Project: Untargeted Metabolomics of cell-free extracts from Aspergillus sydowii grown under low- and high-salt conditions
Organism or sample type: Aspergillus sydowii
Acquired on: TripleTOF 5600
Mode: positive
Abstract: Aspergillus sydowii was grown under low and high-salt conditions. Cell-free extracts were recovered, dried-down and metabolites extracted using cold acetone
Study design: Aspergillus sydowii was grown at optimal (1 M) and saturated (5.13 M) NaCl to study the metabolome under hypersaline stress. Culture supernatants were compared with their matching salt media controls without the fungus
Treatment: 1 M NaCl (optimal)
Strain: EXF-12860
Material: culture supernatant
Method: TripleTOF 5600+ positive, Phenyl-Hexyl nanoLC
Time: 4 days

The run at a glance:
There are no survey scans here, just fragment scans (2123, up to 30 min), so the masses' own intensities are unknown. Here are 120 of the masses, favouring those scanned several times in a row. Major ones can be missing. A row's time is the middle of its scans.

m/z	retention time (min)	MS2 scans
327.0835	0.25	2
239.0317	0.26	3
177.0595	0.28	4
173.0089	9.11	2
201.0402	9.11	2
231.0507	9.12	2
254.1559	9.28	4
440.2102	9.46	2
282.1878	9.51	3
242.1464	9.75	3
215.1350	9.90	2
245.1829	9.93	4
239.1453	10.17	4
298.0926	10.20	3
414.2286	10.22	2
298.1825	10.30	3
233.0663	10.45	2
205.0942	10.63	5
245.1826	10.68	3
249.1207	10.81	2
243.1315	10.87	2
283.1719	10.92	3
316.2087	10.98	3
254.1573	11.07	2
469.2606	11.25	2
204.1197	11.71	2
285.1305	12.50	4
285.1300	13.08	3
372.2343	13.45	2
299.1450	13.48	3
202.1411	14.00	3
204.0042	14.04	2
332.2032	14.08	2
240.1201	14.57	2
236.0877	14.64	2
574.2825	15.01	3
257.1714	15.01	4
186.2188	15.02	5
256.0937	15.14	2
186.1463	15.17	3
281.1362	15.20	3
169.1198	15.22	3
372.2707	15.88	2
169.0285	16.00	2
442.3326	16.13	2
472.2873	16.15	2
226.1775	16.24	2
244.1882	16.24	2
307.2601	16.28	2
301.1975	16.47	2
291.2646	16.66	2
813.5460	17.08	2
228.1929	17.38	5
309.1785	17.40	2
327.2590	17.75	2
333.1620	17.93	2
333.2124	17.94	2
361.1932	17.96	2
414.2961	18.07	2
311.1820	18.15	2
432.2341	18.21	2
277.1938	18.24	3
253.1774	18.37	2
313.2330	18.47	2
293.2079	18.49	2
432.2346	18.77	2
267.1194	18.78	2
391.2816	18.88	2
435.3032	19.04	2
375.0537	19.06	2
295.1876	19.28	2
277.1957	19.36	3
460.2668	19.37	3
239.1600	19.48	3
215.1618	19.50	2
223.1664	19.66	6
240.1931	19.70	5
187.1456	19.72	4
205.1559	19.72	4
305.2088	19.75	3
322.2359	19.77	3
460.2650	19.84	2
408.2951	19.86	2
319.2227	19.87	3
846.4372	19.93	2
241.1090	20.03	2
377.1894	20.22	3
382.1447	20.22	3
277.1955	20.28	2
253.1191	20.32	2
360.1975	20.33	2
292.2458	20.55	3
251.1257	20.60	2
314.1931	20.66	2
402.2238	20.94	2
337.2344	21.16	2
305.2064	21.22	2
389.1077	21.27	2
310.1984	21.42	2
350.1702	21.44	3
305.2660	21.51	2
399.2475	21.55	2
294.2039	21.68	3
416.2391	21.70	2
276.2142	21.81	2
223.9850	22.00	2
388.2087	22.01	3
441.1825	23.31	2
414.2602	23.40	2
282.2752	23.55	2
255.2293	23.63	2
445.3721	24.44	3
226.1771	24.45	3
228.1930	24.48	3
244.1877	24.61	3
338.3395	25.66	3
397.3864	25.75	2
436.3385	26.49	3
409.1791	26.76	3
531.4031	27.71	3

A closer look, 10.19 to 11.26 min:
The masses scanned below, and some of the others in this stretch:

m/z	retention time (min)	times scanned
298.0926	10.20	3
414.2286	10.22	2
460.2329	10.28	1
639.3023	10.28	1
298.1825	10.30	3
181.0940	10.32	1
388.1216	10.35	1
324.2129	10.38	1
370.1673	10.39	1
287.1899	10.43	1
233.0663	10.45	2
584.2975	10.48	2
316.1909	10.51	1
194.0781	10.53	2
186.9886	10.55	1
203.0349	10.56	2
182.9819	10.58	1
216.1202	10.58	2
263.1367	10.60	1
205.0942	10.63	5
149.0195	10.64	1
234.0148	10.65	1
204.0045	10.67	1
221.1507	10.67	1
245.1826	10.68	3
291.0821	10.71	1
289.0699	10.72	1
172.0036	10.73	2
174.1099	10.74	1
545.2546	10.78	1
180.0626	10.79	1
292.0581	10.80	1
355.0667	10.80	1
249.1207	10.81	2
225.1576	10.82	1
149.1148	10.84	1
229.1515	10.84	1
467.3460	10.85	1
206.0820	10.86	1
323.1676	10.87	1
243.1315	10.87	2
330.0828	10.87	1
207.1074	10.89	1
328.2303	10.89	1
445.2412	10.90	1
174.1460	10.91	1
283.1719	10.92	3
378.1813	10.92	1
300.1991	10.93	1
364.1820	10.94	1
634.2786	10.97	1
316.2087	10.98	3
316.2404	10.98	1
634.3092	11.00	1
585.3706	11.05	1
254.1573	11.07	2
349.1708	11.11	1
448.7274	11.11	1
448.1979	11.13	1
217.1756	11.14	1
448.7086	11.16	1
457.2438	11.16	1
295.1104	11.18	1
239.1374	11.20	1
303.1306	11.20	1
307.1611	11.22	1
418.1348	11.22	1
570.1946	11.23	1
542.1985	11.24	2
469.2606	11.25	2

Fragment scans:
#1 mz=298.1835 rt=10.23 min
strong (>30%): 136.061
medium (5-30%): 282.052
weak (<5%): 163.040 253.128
Formula candidates: C12H28NO7+, score 0.10.

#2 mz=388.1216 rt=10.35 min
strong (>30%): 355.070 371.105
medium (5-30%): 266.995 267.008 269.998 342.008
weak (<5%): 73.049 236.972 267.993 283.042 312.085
Likely siloxane background ion. A better scan would help confirm this.

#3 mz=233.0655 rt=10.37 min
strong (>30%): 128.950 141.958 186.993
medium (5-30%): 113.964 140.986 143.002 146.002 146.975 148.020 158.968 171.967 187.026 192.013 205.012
Likely metal adduct ion.

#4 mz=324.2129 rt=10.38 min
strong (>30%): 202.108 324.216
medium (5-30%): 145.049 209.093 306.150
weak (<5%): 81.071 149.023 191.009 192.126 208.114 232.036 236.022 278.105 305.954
Low-mass fragments fit 81.071 C6H9+.

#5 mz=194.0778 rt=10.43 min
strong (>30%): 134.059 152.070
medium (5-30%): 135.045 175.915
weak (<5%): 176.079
Formula candidates: C8H13NNaO3+, score 0.09.

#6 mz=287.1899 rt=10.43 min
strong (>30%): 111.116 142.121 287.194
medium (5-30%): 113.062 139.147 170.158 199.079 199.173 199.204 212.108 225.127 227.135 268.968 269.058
Low-mass fragments fit 139.147 C10H19+, 111.116 C8H15+.

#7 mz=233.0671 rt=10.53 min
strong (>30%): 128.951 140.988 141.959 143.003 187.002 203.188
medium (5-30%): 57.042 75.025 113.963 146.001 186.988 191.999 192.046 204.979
Probably not a sample metabolite as such: iron adduct ion, FeC8H19NO3+. A better scan would help confirm this.

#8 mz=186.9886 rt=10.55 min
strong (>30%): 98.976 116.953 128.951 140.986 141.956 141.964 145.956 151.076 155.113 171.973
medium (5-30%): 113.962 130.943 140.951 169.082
Likely inorganic or metal-containing ion.

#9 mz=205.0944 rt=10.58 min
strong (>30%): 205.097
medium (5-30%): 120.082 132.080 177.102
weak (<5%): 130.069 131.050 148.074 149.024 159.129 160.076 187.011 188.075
Fragments: 177.102 C10H13N2O+, 132.080 C9H10N+, 120.082 C8H10N+. [M+H]+ of C11H12N2O2; a weak lead is O=C1CNC(=O)C(Cc2ccccc2)N1 or something close to it. Class: Carboxylic acids and derivatives.

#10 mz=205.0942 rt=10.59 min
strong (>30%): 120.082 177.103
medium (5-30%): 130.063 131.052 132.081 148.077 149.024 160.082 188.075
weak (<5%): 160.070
Fragment formulas: 177.103 C10H13N2O+, 132.081 C9H10N+, 120.082 C8H10N+. [M+H]+ of C11H12N2O2; a weak lead is O=C1CNC(=O)C(Cc2ccccc2)N1 or something close to it. Class: Carboxylic acids and derivatives.

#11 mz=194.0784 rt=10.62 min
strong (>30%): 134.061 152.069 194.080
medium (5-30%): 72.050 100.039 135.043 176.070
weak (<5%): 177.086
Precursor loses C2H2O to 152.069. Formula candidates: C8H13NNaO3+, score 0.12.

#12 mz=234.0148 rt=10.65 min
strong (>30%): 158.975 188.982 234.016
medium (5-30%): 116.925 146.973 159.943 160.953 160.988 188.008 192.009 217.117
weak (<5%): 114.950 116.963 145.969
Likely inorganic or metal-containing ion.

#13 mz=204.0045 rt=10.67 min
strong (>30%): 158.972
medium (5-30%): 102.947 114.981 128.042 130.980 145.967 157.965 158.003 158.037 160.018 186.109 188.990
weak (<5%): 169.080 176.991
Likely inorganic or metal-containing ion.

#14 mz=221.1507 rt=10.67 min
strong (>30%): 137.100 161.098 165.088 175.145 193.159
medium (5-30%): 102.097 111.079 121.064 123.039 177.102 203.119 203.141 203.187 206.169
Precursor loses H2O to 203.141, CH2O2 to 175.145, C4H8 to 165.088. Tentative composition C14H21O2+. A better scan would help confirm this.

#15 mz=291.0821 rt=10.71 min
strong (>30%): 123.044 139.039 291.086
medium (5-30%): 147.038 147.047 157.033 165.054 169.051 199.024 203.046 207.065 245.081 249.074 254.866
Precursor loses C2H2O to 249.074. Fragment formulas: 249.074 C13H13O5+, 207.065 C11H11O4+, 169.051 C8H9O4+, 165.054 C9H9O3+, 139.039 C7H7O3+, 123.044 C7H7O2+. [M+H]+ of C15H14O6, probably epicatechin, Oc1cc(O)c2c(c1)OC(c1ccc(O)c(O)c1)C(O)C2. Class: Flavonoids.
Possible structures for C15H14O6 [M+H]+ (probability):
epicatechin, Oc1cc(O)c2c(c1)OC(c1ccc(O)c(O)c1)C(O)C2 (80%)
none of these (20%)

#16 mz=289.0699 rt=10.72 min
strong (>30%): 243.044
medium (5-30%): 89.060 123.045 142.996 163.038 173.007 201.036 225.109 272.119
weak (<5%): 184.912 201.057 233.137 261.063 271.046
Low-mass fragments fit 142.996 C5H3O5+, 89.060 C4H9O2+.

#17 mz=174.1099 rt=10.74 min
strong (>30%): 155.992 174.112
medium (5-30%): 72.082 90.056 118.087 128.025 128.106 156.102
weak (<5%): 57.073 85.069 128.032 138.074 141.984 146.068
Precursor loses CH2O2 to 128.106.

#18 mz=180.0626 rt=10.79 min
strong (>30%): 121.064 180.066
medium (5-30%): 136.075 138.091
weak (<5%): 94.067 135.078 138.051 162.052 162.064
Assigned ions: 136.075 C8H10NO+, 121.064 C8H9O+, 94.067 C6H8N+. [M+H]+ of C9H9NO3, probably 4-Acetamidobenzoic acid, CC(=O)Nc1ccc(C(=O)O)cc1.
Possible structures for C9H9NO3 [M+H]+ (probability):
4-Acetamidobenzoic acid, CC(=O)Nc1ccc(C(=O)O)cc1 (71%)
none of these (29%)

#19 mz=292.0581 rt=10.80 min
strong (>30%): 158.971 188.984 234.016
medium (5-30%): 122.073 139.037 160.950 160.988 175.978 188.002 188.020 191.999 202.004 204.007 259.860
Formula candidates: C10H15NO7P+, score 0.43.

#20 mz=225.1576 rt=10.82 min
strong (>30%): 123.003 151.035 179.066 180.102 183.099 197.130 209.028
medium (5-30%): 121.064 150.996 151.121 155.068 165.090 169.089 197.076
Precursor loses C2H7N to 180.102.

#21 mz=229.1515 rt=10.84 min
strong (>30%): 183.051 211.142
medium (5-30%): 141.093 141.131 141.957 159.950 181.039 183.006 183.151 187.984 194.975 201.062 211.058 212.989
Precursor loses H2O to 211.142.

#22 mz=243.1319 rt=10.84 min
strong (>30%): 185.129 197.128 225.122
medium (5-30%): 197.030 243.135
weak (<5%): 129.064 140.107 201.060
Assigned ions: 197.128 C10H17N2O2+, 185.129 C9H17N2O2+. C11H19N2O4+; most likely C11H18N2O4 as [M+H]+. No structure assigned. Class: Carboxylic acids and derivatives.

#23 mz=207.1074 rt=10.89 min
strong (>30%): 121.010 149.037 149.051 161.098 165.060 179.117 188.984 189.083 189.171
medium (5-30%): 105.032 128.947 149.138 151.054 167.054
Precursor loses C3H6 to 165.060.

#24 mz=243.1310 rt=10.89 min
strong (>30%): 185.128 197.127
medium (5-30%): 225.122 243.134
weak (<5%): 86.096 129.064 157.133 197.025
Peaks explained: 225.122 C11H17N2O3+, 197.127 C10H17N2O2+, 185.128 C9H17N2O2+, 86.096 C5H12N+. C11H19N2O4+; most likely C11H18N2O4 as [M+H]+. No structure assigned. Class: Carboxylic acids and derivatives.

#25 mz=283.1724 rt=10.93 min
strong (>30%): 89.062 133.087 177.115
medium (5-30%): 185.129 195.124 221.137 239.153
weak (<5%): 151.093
Losses: C4H8O2 (C4H8O2) to 195.124. [M+H]+, C12H26O7, OCCOCCOCCOCCOCCOCCO, Hexaethylene glycol [level 2]. (Organic oxygen compounds > Organooxygen compounds)

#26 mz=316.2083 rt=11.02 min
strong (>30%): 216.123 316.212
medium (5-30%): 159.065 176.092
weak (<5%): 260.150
Fragment formulas: 216.123 C10H18NO4+, 176.092 C7H14NO4+. [M+H]+ of C16H29NO5; best candidate, uncertain: COC(=O)CCC(=O)OCCN1C(C)(C)CC(O)CC1(C)C.
Possible structures for C16H29NO5 [M+H]+ (probability):
COC(=O)CCC(=O)OCCN1C(C)(C)CC(O)CC1(C)C (64%)
C=C(CC(=O)OC)OOCCN1C(C)(C)CC(O)CC1(C)C (6%)
COC(=O)CCC(=O)OCCN1C(C)(C)CCC(O)C1(C)C (3%)
none of these (27%)

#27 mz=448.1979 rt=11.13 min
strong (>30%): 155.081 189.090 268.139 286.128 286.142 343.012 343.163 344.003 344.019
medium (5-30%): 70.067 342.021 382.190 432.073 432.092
Precursor loses C6H12O6 to 268.139. Low-mass fragments fit 70.067 C4H8N+. Commonly read as 70.067 (proline immonium), though other structures fit.

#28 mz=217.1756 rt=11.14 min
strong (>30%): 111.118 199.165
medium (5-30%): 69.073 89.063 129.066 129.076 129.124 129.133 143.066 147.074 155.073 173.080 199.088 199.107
Precursor loses H2O to 199.165. Low-mass fragments fit 111.118 C8H15+.

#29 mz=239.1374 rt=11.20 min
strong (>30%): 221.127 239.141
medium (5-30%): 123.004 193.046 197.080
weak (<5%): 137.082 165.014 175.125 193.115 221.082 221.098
Precursor loses H2O to 221.127. Formula candidates: C12H19N2O3+, score 0.83. The first would be C12H18N2O3 as [M+H]+.

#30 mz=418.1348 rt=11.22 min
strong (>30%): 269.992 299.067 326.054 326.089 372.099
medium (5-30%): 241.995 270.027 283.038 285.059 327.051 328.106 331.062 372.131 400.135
Precursor loses CH2O2 to 372.131. Formula candidates: C21H21N3NaO5+, score 0.14.

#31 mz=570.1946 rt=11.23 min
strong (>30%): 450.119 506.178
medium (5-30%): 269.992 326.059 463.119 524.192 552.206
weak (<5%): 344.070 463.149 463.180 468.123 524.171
Precursor loses CH2O2 + H2O to 506.178. Formula candidates: C22H37NO14P+, score 0.09.

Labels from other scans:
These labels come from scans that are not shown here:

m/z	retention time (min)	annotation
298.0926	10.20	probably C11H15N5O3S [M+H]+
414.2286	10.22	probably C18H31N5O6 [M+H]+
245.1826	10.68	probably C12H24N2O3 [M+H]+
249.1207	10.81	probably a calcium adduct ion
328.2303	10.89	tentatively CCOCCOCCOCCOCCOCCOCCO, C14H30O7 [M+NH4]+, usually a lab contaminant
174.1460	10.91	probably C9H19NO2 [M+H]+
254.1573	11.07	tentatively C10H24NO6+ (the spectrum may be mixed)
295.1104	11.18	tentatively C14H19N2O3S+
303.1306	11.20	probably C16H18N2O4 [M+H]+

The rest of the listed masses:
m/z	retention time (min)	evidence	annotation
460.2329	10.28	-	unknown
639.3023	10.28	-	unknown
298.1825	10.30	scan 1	unknown
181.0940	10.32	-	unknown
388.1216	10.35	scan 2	probably a siloxane background ion
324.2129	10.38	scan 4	unknown
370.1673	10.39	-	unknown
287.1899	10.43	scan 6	unknown
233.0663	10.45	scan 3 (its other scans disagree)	probably a metal adduct ion
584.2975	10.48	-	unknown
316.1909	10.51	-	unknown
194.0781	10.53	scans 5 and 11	unknown
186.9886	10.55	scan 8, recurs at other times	probably an inorganic or metal-containing ion (perhaps background, or a peak's tail)
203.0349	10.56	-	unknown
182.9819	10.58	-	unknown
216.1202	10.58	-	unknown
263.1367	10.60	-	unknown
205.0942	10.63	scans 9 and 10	tentatively O=C1CNC(=O)C(Cc2ccccc2)N1 or an isomer, C11H12N2O2 [M+H]+
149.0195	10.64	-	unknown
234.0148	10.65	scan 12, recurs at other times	probably an inorganic or metal-containing ion (perhaps background, or a peak's tail)
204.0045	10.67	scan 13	probably an inorganic or metal-containing ion
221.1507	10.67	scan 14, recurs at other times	tentatively C14H21O2+ (perhaps background, or a peak's tail)
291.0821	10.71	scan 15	likely epicatechin, C15H14O6 [M+H]+
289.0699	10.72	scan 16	unknown
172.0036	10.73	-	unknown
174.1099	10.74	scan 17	unknown
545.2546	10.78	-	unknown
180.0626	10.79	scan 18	likely 4-Acetamidobenzoic acid, C9H9NO3 [M+H]+
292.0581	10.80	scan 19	unknown
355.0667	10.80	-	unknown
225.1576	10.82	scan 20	unknown
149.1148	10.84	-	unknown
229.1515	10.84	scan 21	unknown
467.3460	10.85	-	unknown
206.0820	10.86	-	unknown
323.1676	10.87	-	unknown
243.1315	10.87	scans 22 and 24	probably C11H18N2O4 [M+H]+
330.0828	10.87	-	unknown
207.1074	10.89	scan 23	unknown
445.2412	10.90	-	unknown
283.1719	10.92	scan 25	putatively Hexaethylene glycol, C12H26O7 [M+H]+, usually a lab contaminant
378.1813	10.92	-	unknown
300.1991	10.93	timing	probably [M+NH4]+ of the molecule that gives 283.1719 (putatively Hexaethylene glycol), usually a lab contaminant
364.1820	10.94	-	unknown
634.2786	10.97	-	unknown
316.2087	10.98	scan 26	tentatively COC(=O)CCC(=O)OCCN1C(C)(C)CC(O)CC1(C)C, C16H29NO5 [M+H]+, usually a lab contaminant
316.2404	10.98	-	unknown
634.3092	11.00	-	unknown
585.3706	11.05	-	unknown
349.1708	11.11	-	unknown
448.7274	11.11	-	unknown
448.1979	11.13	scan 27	unknown
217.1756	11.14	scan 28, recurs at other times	unknown (perhaps background, or a peak's tail)
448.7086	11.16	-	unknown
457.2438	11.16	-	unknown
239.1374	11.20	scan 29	unknown
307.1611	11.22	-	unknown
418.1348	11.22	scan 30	unknown
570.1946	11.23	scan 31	unknown
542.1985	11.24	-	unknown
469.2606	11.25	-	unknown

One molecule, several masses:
- At 10.92 min, 2 masses probably come from one molecule, putatively Hexaethylene glycol (C12H26O7), usually a lab contaminant: 283.1719 [M+H]+ and 300.1991 [M+NH4]+.